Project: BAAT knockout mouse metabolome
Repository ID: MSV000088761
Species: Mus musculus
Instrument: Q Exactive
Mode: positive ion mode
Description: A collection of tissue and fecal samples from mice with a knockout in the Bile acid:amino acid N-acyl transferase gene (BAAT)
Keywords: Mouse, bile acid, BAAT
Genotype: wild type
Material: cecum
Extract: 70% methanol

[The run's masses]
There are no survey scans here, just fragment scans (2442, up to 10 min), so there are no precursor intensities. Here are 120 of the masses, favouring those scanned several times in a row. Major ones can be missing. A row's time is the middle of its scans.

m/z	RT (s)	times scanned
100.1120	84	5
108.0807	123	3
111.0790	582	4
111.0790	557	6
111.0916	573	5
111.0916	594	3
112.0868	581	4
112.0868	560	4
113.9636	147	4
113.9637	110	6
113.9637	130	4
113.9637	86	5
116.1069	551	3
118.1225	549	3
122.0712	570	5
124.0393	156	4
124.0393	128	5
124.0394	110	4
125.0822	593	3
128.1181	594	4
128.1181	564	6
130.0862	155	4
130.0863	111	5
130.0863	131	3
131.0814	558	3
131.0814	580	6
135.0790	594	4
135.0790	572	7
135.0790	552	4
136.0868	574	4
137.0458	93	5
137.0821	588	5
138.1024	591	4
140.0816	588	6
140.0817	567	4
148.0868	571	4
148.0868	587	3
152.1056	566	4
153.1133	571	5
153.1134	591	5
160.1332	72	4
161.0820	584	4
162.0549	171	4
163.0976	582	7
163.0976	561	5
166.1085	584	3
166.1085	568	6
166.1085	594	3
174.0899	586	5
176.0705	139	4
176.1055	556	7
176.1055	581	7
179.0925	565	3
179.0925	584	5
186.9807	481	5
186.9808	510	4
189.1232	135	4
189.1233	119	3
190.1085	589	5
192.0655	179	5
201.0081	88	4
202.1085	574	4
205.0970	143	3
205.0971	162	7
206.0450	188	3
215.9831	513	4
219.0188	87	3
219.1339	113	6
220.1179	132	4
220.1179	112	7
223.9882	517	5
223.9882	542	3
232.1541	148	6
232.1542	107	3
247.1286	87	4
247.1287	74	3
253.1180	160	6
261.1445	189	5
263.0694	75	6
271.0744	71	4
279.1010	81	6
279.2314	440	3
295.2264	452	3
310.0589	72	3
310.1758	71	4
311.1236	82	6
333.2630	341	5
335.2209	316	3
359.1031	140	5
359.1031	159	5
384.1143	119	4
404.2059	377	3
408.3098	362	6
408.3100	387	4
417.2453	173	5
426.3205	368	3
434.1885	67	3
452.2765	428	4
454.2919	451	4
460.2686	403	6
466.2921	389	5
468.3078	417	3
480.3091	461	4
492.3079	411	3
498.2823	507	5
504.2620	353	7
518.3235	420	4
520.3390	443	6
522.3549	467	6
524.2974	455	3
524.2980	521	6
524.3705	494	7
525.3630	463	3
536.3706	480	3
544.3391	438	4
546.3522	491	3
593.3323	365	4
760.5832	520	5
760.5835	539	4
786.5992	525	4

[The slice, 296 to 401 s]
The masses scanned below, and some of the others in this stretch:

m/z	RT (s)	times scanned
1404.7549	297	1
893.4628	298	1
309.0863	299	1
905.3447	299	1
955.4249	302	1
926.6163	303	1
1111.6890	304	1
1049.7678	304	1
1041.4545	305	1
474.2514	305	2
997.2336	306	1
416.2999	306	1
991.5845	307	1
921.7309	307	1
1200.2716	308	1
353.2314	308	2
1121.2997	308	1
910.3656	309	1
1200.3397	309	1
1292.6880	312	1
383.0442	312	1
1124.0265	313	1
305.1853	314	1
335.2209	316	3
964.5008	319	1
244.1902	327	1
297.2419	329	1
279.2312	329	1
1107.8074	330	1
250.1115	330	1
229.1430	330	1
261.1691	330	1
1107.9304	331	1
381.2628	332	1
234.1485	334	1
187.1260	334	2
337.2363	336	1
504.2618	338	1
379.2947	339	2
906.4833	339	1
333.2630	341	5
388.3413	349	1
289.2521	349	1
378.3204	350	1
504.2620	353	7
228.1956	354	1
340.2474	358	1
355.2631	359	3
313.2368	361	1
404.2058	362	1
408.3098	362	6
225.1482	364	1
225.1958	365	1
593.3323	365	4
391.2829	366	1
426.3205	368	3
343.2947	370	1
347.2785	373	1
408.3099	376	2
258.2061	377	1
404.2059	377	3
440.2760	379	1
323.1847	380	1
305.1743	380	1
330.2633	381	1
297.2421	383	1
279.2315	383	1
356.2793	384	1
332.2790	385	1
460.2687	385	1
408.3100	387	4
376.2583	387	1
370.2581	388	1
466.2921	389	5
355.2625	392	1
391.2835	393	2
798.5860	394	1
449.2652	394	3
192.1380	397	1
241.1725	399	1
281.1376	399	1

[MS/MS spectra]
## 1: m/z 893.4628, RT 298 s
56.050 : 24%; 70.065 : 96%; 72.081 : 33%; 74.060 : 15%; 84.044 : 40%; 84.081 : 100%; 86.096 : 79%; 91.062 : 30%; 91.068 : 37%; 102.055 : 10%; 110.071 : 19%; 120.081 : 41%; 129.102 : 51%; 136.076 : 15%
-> Low-mass fragments fit 136.076 C8H10NO+, 129.102 C6H13N2O+, 120.081 C8H10N+, 110.071 C5H8N3+, 102.055 C4H8NO2+, 86.096 C5H12N+, 84.081 C5H10N+, 84.044 C4H6NO+, 74.060 C3H8NO+, 72.081 C4H10N+, 70.065 C4H8N+, 56.050 C3H6N+. Often a marker: 136.076 (tyrosine immonium), 120.081 (phenylalanine immonium), 110.071 (histidine immonium); isomers are possible. No formula scored well. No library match.

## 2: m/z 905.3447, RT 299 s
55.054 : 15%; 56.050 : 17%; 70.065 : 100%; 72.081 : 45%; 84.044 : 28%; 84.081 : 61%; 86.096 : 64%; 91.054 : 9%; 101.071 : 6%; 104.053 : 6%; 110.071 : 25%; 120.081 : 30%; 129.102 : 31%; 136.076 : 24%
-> Low-mass fragments fit 136.076 C8H10NO+, 129.102 C6H13N2O+, 120.081 C8H10N+, 110.071 C5H8N3+, 101.071 C4H9N2O+, 91.054 C7H7+, 86.096 C5H12N+, 84.081 C5H10N+, 84.044 C4H6NO+, 72.081 C4H10N+, 70.065 C4H8N+, 56.050 C3H6N+, 55.054 C4H7+. Often a marker: 136.076 (tyrosine immonium), 120.081 (phenylalanine immonium), 110.071 (histidine immonium); isomers are possible. No formula scored well. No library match.

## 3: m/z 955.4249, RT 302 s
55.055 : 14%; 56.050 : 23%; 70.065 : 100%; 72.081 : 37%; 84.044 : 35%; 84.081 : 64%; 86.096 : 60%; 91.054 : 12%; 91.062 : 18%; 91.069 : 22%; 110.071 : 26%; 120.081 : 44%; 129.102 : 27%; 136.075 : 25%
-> Low-mass fragments fit 136.075 C8H10NO+, 129.102 C6H13N2O+, 120.081 C8H10N+, 110.071 C5H8N3+, 91.054 C7H7+, 86.096 C5H12N+, 84.081 C5H10N+, 84.044 C4H6NO+, 72.081 C4H10N+, 70.065 C4H8N+, 56.050 C3H6N+, 55.055 C4H7+. Often a marker: 136.075 (tyrosine immonium), 120.081 (phenylalanine immonium), 110.071 (histidine immonium); isomers are possible. No formula scored well. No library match.

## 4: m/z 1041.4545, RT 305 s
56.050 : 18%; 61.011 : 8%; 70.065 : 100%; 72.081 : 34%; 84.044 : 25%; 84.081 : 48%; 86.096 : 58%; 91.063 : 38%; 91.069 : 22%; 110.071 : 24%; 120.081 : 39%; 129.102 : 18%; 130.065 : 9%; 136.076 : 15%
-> Low-mass fragments fit 136.076 C8H10NO+, 130.065 C9H8N+, 129.102 C6H13N2O+, 120.081 C8H10N+, 110.071 C5H8N3+, 86.096 C5H12N+, 84.081 C5H10N+, 84.044 C4H6NO+, 72.081 C4H10N+, 70.065 C4H8N+, 56.050 C3H6N+. Often a marker: 120.081 (phenylalanine immonium), 110.071 (histidine immonium), 86.096 (leucine or isoleucine immonium); isomers are possible. No formula scored well. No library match.

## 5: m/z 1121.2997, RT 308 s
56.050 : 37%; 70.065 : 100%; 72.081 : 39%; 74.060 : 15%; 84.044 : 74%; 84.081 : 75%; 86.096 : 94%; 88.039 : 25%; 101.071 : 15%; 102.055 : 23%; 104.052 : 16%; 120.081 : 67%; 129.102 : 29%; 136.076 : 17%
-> Low-mass fragments fit 136.076 C8H10NO+, 129.102 C6H13N2O+, 120.081 C8H10N+, 102.055 C4H8NO2+, 101.071 C4H9N2O+, 88.039 C3H6NO2+, 86.096 C5H12N+, 84.081 C5H10N+, 84.044 C4H6NO+, 74.060 C3H8NO+, 72.081 C4H10N+, 70.065 C4H8N+, 56.050 C3H6N+. Often a marker: 136.076 (tyrosine immonium), 120.081 (phenylalanine immonium), 86.096 (leucine or isoleucine immonium); isomers are possible. No formula scored well. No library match.

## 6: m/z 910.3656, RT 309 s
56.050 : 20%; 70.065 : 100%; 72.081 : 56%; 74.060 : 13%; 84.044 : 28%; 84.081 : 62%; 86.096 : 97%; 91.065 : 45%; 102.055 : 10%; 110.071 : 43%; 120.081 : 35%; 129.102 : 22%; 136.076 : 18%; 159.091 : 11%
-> Low-mass fragments fit 136.076 C8H10NO+, 129.102 C6H13N2O+, 120.081 C8H10N+, 110.071 C5H8N3+, 102.055 C4H8NO2+, 86.096 C5H12N+, 84.081 C5H10N+, 84.044 C4H6NO+, 74.060 C3H8NO+, 72.081 C4H10N+, 70.065 C4H8N+, 56.050 C3H6N+. Often a marker: 136.076 (tyrosine immonium), 120.081 (phenylalanine immonium), 110.071 (histidine immonium); isomers are possible. No formula scored well. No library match.

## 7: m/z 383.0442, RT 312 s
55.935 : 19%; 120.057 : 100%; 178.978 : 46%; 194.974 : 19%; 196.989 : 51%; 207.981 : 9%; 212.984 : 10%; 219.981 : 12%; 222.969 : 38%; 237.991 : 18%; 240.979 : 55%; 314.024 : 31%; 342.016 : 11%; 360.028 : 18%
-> Candidate ion formulas, none certain: C17H11N4O5S+ 0.32. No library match.

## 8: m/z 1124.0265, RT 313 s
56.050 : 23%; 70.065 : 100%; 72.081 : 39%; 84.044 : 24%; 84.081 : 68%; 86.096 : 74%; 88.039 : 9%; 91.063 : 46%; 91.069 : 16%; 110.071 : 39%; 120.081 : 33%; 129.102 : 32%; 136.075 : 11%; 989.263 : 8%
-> Low-mass fragments fit 136.075 C8H10NO+, 129.102 C6H13N2O+, 120.081 C8H10N+, 110.071 C5H8N3+, 88.039 C3H6NO2+, 86.096 C5H12N+, 84.081 C5H10N+, 84.044 C4H6NO+, 72.081 C4H10N+, 70.065 C4H8N+, 56.050 C3H6N+. Often a marker: 120.081 (phenylalanine immonium), 110.071 (histidine immonium), 86.096 (leucine or isoleucine immonium); isomers are possible. No formula scored well. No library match.

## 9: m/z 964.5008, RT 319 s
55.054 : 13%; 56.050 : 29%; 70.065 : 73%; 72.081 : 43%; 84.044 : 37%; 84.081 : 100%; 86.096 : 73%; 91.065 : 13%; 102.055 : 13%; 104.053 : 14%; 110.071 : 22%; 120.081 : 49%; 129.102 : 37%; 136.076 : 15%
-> Low-mass fragments fit 136.076 C8H10NO+, 129.102 C6H13N2O+, 120.081 C8H10N+, 110.071 C5H8N3+, 102.055 C4H8NO2+, 86.096 C5H12N+, 84.081 C5H10N+, 84.044 C4H6NO+, 72.081 C4H10N+, 70.065 C4H8N+, 56.050 C3H6N+, 55.054 C4H7+. Often a marker: 120.081 (phenylalanine immonium), 110.071 (histidine immonium), 86.096 (leucine or isoleucine immonium); isomers are possible. No formula scored well. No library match.

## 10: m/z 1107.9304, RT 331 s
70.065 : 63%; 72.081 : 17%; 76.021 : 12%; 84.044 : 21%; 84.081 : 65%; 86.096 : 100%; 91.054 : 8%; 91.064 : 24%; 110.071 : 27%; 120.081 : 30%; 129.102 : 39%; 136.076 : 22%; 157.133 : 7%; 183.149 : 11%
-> Low-mass fragments fit 157.133 C8H17N2O+, 136.076 C8H10NO+, 129.102 C6H13N2O+, 120.081 C8H10N+, 110.071 C5H8N3+, 91.054 C7H7+, 86.096 C5H12N+, 84.081 C5H10N+, 84.044 C4H6NO+, 72.081 C4H10N+, 70.065 C4H8N+. Often a marker: 136.076 (tyrosine immonium), 120.081 (phenylalanine immonium), 110.071 (histidine immonium); isomers are possible. No formula scored well. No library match.

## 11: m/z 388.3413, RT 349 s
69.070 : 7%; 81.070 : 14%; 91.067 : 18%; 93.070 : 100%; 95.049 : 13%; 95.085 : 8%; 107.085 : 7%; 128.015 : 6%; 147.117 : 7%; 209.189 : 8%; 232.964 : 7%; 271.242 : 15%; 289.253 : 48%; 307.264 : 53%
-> Candidate ion formulas, none certain: C22H46NO4+ 0.87. Assuming C22H46NO4+: fragments: 307.264 C20H35O2+, 289.253 C20H33O+, 271.242 C20H31+, 209.189 C14H25O+, 147.117 C11H15+, 107.085 C8H11+, 95.085 C7H11+, 95.049 C6H7O+, 93.070 C7H9+, 81.070 C6H9+, 69.070 C5H9+. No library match.

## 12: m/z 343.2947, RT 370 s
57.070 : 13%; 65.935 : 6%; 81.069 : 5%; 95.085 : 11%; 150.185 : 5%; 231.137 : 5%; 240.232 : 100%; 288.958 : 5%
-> Ion formula C19H39N2O3+; adduct and structure open. Class: Carboxylic acids and derivatives.
Peak formulas, by exact mass:
57.070 C4H9+
81.069 C6H9+
95.085 C7H11+
240.232 C15H30NO+

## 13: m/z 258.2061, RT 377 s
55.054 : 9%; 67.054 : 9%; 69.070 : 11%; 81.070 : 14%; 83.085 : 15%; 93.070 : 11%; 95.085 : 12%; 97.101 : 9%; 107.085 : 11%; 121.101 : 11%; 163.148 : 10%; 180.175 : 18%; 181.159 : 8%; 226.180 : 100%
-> Likely formula C14H27NO3 ([M+H]+, ion C14H28NO3+).
Peak formulas, by exact mass:
55.054 C4H7+
67.054 C5H7+
69.070 C5H9+
81.070 C6H9+
83.085 C6H11+
93.070 C7H9+
95.085 C7H11+
97.101 C7H13+
107.085 C8H11+
121.101 C9H13+
163.148 C12H19+
180.175 C12H22N+ (loss of C2H6O3)
181.159 C12H21O+ (loss of C2H7NO2)
226.180 C13H24NO2+ (loss of CH4O)

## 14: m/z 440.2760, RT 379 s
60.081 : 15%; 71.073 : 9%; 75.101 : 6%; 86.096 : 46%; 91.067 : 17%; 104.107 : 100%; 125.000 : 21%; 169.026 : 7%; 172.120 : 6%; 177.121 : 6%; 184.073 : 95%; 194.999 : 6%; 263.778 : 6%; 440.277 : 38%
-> Level 3: LPC 12:0 | C20H42NO7P | [M+H]+.
Peak formulas, by exact mass:
60.081 C3H10N+
86.096 C5H12N+
104.107 C5H14NO+
125.000 C2H6O4P+
169.026 C4H10O5P+
184.073 C5H15NO4P+
440.277 C20H43NO7P+ precursor

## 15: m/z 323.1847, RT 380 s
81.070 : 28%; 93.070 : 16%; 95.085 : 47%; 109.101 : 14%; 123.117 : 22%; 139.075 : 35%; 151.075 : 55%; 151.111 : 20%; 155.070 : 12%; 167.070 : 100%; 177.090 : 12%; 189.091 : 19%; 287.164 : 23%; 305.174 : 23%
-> Ion formula C18H27O5+; adduct and structure open.
Peak formulas, by exact mass:
81.070 C6H9+
93.070 C7H9+
95.085 C7H11+
109.101 C8H13+
123.117 C9H15+
139.075 C8H11O2+
151.075 C9H11O2+
151.111 C10H15O+
155.070 C8H11O3+
167.070 C9H11O3+
177.090 C11H13O2+
189.091 C12H13O2+
287.164 C18H23O3+ (loss of 2 H2O)
305.174 C18H25O4+ (loss of H2O)

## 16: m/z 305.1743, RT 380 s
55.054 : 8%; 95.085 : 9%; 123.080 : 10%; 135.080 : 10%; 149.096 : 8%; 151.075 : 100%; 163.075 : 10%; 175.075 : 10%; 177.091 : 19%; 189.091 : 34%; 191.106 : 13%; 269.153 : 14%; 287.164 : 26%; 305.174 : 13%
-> Ion formula C18H25O4+; adduct and structure open. Class: Benzopyrans.
Peak formulas, by exact mass:
55.054 C4H7+
95.085 C7H11+
123.080 C8H11O+
135.080 C9H11O+
149.096 C10H13O+
151.075 C9H11O2+
163.075 C10H11O2+
175.075 C11H11O2+
177.091 C11H13O2+
189.091 C12H13O2+
191.106 C12H15O2+
269.153 C18H21O2+ (loss of 2 H2O)
287.164 C18H23O3+ (loss of H2O)
305.174 C18H25O4+ precursor

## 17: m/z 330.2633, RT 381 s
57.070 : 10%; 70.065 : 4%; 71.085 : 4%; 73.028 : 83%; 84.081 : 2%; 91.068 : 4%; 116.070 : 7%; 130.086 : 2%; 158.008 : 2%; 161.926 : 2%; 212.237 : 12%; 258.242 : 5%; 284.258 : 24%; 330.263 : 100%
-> Ion formula C18H36NO4+; adduct and structure open.
Peak formulas, by exact mass:
57.070 C4H9+
70.065 C4H8N+
71.085 C5H11+
73.028 C3H5O2+
116.070 C5H10NO2+
212.237 C14H30N+
258.242 C15H32NO2+ (loss of C3H4O2)
284.258 C17H34NO2+ (loss of CH2O2)
330.263 C18H36NO4+ precursor

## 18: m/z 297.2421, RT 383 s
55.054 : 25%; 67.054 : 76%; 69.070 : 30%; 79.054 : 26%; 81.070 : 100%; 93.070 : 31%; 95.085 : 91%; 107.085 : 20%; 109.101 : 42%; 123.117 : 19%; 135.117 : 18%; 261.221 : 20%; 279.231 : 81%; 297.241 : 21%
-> Ion formula C18H33O3+; adduct and structure open.
Peak formulas, by exact mass:
55.054 C4H7+
67.054 C5H7+
69.070 C5H9+
79.054 C6H7+
81.070 C6H9+
93.070 C7H9+
95.085 C7H11+
107.085 C8H11+
109.101 C8H13+
123.117 C9H15+
135.117 C10H15+
261.221 C18H29O+ (loss of 2 H2O)
279.231 C18H31O2+ (loss of H2O)
297.241 C18H33O3+ precursor

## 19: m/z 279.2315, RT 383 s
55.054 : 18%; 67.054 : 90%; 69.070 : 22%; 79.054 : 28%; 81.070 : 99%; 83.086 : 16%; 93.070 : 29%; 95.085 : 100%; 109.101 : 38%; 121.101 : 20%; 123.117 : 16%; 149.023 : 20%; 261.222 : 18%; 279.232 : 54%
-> Ion formula C18H31O2+; adduct and structure open. Class: Fatty Acyls.
Peak formulas, by exact mass:
55.054 C4H7+
67.054 C5H7+
69.070 C5H9+
79.054 C6H7+
81.070 C6H9+
83.086 C6H11+
93.070 C7H9+
95.085 C7H11+
109.101 C8H13+
121.101 C9H13+
123.117 C9H15+
261.222 C18H29O+ (loss of H2O)
279.232 C18H31O2+ precursor

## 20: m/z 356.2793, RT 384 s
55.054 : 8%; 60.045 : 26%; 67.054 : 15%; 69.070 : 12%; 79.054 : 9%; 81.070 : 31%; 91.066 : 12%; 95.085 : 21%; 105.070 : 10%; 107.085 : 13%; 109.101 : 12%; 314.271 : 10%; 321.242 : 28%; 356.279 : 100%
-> Ion formula C20H38NO4+; adduct and structure open.
Peak formulas, by exact mass:
55.054 C4H7+
60.045 C2H6NO+
67.054 C5H7+
69.070 C5H9+
79.054 C6H7+
81.070 C6H9+
95.085 C7H11+
105.070 C8H9+
107.085 C8H11+
109.101 C8H13+
321.242 C20H33O3+ (loss of H2O + NH3)
356.279 C20H38NO4+ precursor

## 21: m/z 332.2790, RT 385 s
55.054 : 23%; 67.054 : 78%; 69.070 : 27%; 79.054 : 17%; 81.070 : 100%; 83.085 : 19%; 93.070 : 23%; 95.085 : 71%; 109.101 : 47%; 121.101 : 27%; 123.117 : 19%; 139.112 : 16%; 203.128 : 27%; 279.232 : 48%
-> Likely formula C18H34O4 ([M+NH4]+, ion C18H38NO4+). Class: Fatty Acyls.
Peak formulas, by exact mass:
55.054 C4H7+
67.054 C5H7+
69.070 C5H9+
79.054 C6H7+
81.070 C6H9+
83.085 C6H11+
93.070 C7H9+
95.085 C7H11+
109.101 C8H13+
121.101 C9H13+
123.117 C9H15+
139.112 C9H15O+
203.128 C10H19O4+
279.232 C18H31O2+ (loss of 2 H2O + NH3)

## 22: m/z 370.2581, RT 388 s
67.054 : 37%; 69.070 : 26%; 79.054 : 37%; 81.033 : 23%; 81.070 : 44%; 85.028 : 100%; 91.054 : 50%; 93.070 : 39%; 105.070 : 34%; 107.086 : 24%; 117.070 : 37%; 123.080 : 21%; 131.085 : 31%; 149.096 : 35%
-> Lipid: CAR 13:2;O (C20H35NO5, [M+H]+).
Peak formulas, by exact mass:
67.054 C5H7+
69.070 C5H9+
79.054 C6H7+
81.033 C5H5O+
81.070 C6H9+
85.028 C4H5O2+
91.054 C7H7+
93.070 C7H9+
105.070 C8H9+
107.086 C8H11+
117.070 C9H9+
123.080 C8H11O+
131.085 C10H11+
149.096 C10H13O+

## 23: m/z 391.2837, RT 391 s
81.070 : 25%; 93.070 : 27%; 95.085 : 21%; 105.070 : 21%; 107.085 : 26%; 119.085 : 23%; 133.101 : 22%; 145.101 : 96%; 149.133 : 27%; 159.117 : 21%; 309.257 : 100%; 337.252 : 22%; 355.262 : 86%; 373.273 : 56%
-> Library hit: 12-Ketolithocholic acid; C24H38O4; [M+H]+; CC(CCC(=O)O)C1CCC2C3CCC4CC(O)CCC4(C)C3CC(=O)C12C.
Peak formulas, by exact mass:
81.070 C6H9+
93.070 C7H9+
95.085 C7H11+
105.070 C8H9+
107.085 C8H11+
119.085 C9H11+
133.101 C10H13+
145.101 C11H13+
149.133 C11H17+
159.117 C12H15+
309.257 C23H33+
337.252 C24H33O+ (loss of 3 H2O)
355.262 C24H35O2+ (loss of 2 H2O)
373.273 C24H37O3+ (loss of H2O)

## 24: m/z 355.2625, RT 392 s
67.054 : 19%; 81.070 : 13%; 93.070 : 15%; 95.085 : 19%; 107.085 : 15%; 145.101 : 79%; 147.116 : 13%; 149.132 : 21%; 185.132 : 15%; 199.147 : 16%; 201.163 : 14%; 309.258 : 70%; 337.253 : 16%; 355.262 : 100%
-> Comes out with scan 23, and the two masses fit one molecule, C24H38O4, as [M+H]+ there and [M+H-2H2O]+ here. The ion is then C24H35O2+.
Peak formulas, by exact mass:
67.054 C5H7+
81.070 C6H9+
93.070 C7H9+
95.085 C7H11+
107.085 C8H11+
145.101 C11H13+
147.116 C11H15+
149.132 C11H17+
185.132 C14H17+
199.147 C15H19+
201.163 C15H21+
309.258 C23H33+ (loss of CH2O2)
337.253 C24H33O+ (loss of H2O)
355.262 C24H35O2+ precursor

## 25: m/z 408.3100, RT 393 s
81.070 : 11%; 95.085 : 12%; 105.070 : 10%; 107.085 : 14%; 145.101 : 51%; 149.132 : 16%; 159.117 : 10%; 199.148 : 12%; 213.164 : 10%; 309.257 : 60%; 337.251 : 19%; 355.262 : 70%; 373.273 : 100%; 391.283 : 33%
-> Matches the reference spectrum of 12-Ketolithocholic acid. Formula C24H38O4, ion [M+NH4]+, structure C1CC(C(C)CCC(=O)O)C2(C)C(=O)CC3C(CCC4CC(O)CCC43C)C12. Class: Steroids and steroid derivatives.
Peak formulas, by exact mass:
81.070 C6H9+
95.085 C7H11+
105.070 C8H9+
107.085 C8H11+
145.101 C11H13+
149.132 C11H17+
159.117 C12H15+
199.148 C15H19+
213.164 C16H21+
309.257 C23H33+
337.251 C24H33O+
355.262 C24H35O2+ (loss of 2 H2O + NH3)
373.273 C24H37O3+ (loss of H2O + NH3)
391.283 C24H39O4+ (loss of NH3)

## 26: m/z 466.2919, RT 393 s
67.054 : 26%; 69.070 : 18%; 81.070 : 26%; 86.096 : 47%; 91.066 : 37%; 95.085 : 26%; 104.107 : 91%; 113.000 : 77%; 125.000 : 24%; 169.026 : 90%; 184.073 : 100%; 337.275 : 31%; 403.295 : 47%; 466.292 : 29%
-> Ion formula C22H45NO7P+; adduct and structure open. Class: Glycerophospholipids.
Peak formulas, by exact mass:
67.054 C5H7+
69.070 C5H9+
81.070 C6H9+
86.096 C5H12N+
95.085 C7H11+
104.107 C5H14NO+
113.000 CH6O4P+
125.000 C2H6O4P+
169.026 C4H10O5P+
184.073 C5H15NO4P+
466.292 C22H45NO7P+ precursor

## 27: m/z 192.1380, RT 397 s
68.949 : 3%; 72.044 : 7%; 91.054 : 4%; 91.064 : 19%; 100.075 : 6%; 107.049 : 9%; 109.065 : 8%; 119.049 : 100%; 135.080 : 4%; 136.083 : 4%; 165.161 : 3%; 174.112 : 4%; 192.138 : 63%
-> Ion formula C12H18NO+; adduct and structure open. Class: Benzene and substituted derivatives.
Peak formulas, by exact mass:
72.044 C3H6NO+
91.054 C7H7+
100.075 C5H10NO+ (loss of C7H8)
107.049 C7H7O+ (loss of C5H11N)
109.065 C7H9O+ (loss of C5H9N)
119.049 C8H7O+ (loss of C4H11N)
192.138 C12H18NO+ precursor

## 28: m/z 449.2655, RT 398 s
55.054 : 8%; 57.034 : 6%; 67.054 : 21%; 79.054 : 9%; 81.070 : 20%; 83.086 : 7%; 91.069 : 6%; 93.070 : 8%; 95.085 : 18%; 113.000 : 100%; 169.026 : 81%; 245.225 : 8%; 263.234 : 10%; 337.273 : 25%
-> Tentatively CCCCCC=CCC=CCCCCCCCC(=O)OCC(O)COP(=O)(O)OC or a related isomer (C22H41O7P, [M+H]+).
Peak formulas, by exact mass:
55.054 C4H7+
57.034 C3H5O+
67.054 C5H7+
79.054 C6H7+
81.070 C6H9+
83.086 C6H11+
93.070 C7H9+
95.085 C7H11+
113.000 CH6O4P+
169.026 C4H10O5P+
337.273 C21H37O3+

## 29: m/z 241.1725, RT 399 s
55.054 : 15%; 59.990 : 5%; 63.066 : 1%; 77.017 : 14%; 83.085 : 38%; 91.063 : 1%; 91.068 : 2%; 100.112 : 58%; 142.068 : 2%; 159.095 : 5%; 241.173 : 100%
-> N,N'-Dicyclohexylthiourea, C13H24N2S, [M+H]+, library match (level 2). SMILES C(=S)(NC1CCCCC1)NC1CCCCC1.
Peak formulas, by exact mass:
55.054 C4H7+
59.990 CH2NS+
83.085 C6H11+ (piece *C1CCCCC1)
100.112 C6H14N+ (piece *NC1CCCCC1)
142.068 C7H12NS+ (piece *C(=S)NC1CCCCC1)
159.095 C7H15N2S+ (piece *NC(=S)NC1CCCCC1)
241.173 C13H25N2S+ precursor

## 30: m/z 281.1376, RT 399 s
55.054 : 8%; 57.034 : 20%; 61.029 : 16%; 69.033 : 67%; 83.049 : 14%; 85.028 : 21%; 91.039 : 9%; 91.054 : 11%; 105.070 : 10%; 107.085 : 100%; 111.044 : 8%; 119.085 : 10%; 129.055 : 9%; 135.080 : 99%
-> Ion formula C15H21O5+; adduct and structure open.
Structure candidates for C15H22O6 [M+H-H2O]+, most likely first:
27% Cc1ccc(C2OC(CO)C(O)C(C(O)CO)O2)cc1C
9% Cc1ccc(C2OCC(O)C(C(O)C(O)CO)O2)cc1C
7% Cc1ccc(C2OCC(O)C(C(O)C(O)CO)O2)c(C)c1
57% other
Peak formulas, by exact mass:
55.054 C4H7+
57.034 C3H5O+
61.029 C2H5O2+
69.033 C4H5O+
83.049 C5H7O+
85.028 C4H5O2+
91.039 C3H7O3+
91.054 C7H7+
105.070 C8H9+
107.085 C8H11+
111.044 C6H7O2+
119.085 C9H11+
129.055 C6H9O3+
135.080 C9H11O+

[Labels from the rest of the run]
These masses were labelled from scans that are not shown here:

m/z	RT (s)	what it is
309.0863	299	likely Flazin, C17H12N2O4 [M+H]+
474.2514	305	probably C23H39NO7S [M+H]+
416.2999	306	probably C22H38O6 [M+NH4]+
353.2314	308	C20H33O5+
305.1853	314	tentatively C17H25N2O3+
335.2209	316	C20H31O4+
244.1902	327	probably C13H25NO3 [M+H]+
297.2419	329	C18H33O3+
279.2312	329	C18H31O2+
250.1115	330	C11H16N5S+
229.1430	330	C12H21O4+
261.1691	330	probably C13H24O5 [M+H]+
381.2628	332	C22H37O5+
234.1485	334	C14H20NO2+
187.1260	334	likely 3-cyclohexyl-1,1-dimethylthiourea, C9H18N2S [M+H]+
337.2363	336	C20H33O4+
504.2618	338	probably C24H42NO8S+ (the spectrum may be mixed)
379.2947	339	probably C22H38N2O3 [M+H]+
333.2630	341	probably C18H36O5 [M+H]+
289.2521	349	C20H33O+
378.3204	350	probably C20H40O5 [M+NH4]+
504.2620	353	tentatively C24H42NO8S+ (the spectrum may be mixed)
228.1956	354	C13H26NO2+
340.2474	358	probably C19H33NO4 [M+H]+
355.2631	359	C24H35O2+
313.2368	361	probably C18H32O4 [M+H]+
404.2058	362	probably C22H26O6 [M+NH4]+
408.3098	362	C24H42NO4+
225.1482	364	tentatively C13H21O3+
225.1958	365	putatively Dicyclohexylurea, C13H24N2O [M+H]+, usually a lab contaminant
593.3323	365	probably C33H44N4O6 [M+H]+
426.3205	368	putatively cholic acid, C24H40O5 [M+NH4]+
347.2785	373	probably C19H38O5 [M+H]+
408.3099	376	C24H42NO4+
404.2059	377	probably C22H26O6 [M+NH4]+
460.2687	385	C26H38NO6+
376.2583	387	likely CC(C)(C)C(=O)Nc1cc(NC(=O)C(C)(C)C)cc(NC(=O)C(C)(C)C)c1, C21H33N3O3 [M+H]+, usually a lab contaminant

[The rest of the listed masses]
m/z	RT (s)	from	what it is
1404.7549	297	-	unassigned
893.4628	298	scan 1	unassigned
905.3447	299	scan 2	unassigned
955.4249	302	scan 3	unassigned
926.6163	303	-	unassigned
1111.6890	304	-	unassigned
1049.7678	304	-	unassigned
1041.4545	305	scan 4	unassigned
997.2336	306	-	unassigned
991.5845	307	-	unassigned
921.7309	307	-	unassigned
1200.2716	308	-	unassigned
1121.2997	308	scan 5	unassigned
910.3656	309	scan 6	unassigned
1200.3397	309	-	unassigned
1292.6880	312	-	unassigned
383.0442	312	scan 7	unassigned
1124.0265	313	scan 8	unassigned
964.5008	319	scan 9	unassigned
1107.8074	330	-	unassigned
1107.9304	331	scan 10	unassigned
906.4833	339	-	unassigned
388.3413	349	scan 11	unassigned
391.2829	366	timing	probably [M+H-H2O]+ of the molecule that gives 426.3205 (putatively cholic acid)
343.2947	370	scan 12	C19H39N2O3+
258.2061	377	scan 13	probably C14H27NO3 [M+H]+
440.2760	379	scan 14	LPC 12:0, C20H42NO7P [M+H]+
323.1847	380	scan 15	C18H27O5+
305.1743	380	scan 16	C18H25O4+
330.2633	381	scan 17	C18H36NO4+
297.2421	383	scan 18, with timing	probably [M+H-H2O]+ of the molecule that gives 332.2790 (C18H34O4)
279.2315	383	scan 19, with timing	probably [M+H-2H2O]+ of the molecule that gives 332.2790 (C18H34O4)
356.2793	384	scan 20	C20H38NO4+
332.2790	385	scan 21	probably C18H34O4 [M+NH4]+
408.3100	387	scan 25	putatively 12-Ketolithocholic acid, C24H38O4 [M+NH4]+
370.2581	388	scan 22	CAR 13:2;O, C20H35NO5 [M+H]+
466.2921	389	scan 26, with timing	probably [M+NH4]+ of the molecule that gives 449.2652 (tentatively CCCCCC=CCC=CCCCCCCCC(=O)OCC(O)COP(=O)(O)OC or an isomer)
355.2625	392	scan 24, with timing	probably [M+H-2H2O]+ of the molecule that gives 391.2835 (putatively 12-Ketolithocholic acid)
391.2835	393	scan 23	putatively 12-Ketolithocholic acid, C24H38O4 [M+H]+
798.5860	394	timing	probably [2M+NH4]+ of the molecule that gives 391.2835 (putatively 12-Ketolithocholic acid)
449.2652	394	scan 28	tentatively CCCCCC=CCC=CCCCCCCCC(=O)OCC(O)COP(=O)(O)OC or an isomer, C22H41O7P [M+H]+
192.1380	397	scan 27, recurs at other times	C12H18NO+ (perhaps background, or a peak's tail)
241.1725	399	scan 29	putatively N,N'-Dicyclohexylthiourea, C13H24N2S [M+H]+, usually a lab contaminant
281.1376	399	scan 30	C15H21O5+

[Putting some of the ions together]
- At 368 s, 2 masses probably come from one molecule, putatively cholic acid (C24H40O5): 426.3205 [M+NH4]+ and 391.2829 [M+H-H2O]+.
- At 385 s, 3 masses probably come from one molecule, C18H34O4: 332.2790 [M+NH4]+, 297.2421 [M+H-H2O]+ and 279.2315 [M+H-2H2O]+.
- At 393 s, 3 masses probably come from one molecule, putatively 12-Ketolithocholic acid (C24H38O4): 391.2835 [M+H]+, 355.2625 [M+H-2H2O]+ and 798.5860 [2M+NH4]+.
- At 394 s, 2 masses probably come from one molecule, tentatively CCCCCC=CCC=CCCCCCCCC(=O)OCC(O)COP(=O)(O)OC or an isomer (C22H41O7P): 449.2652 [M+H]+ and 466.2921 [M+NH4]+.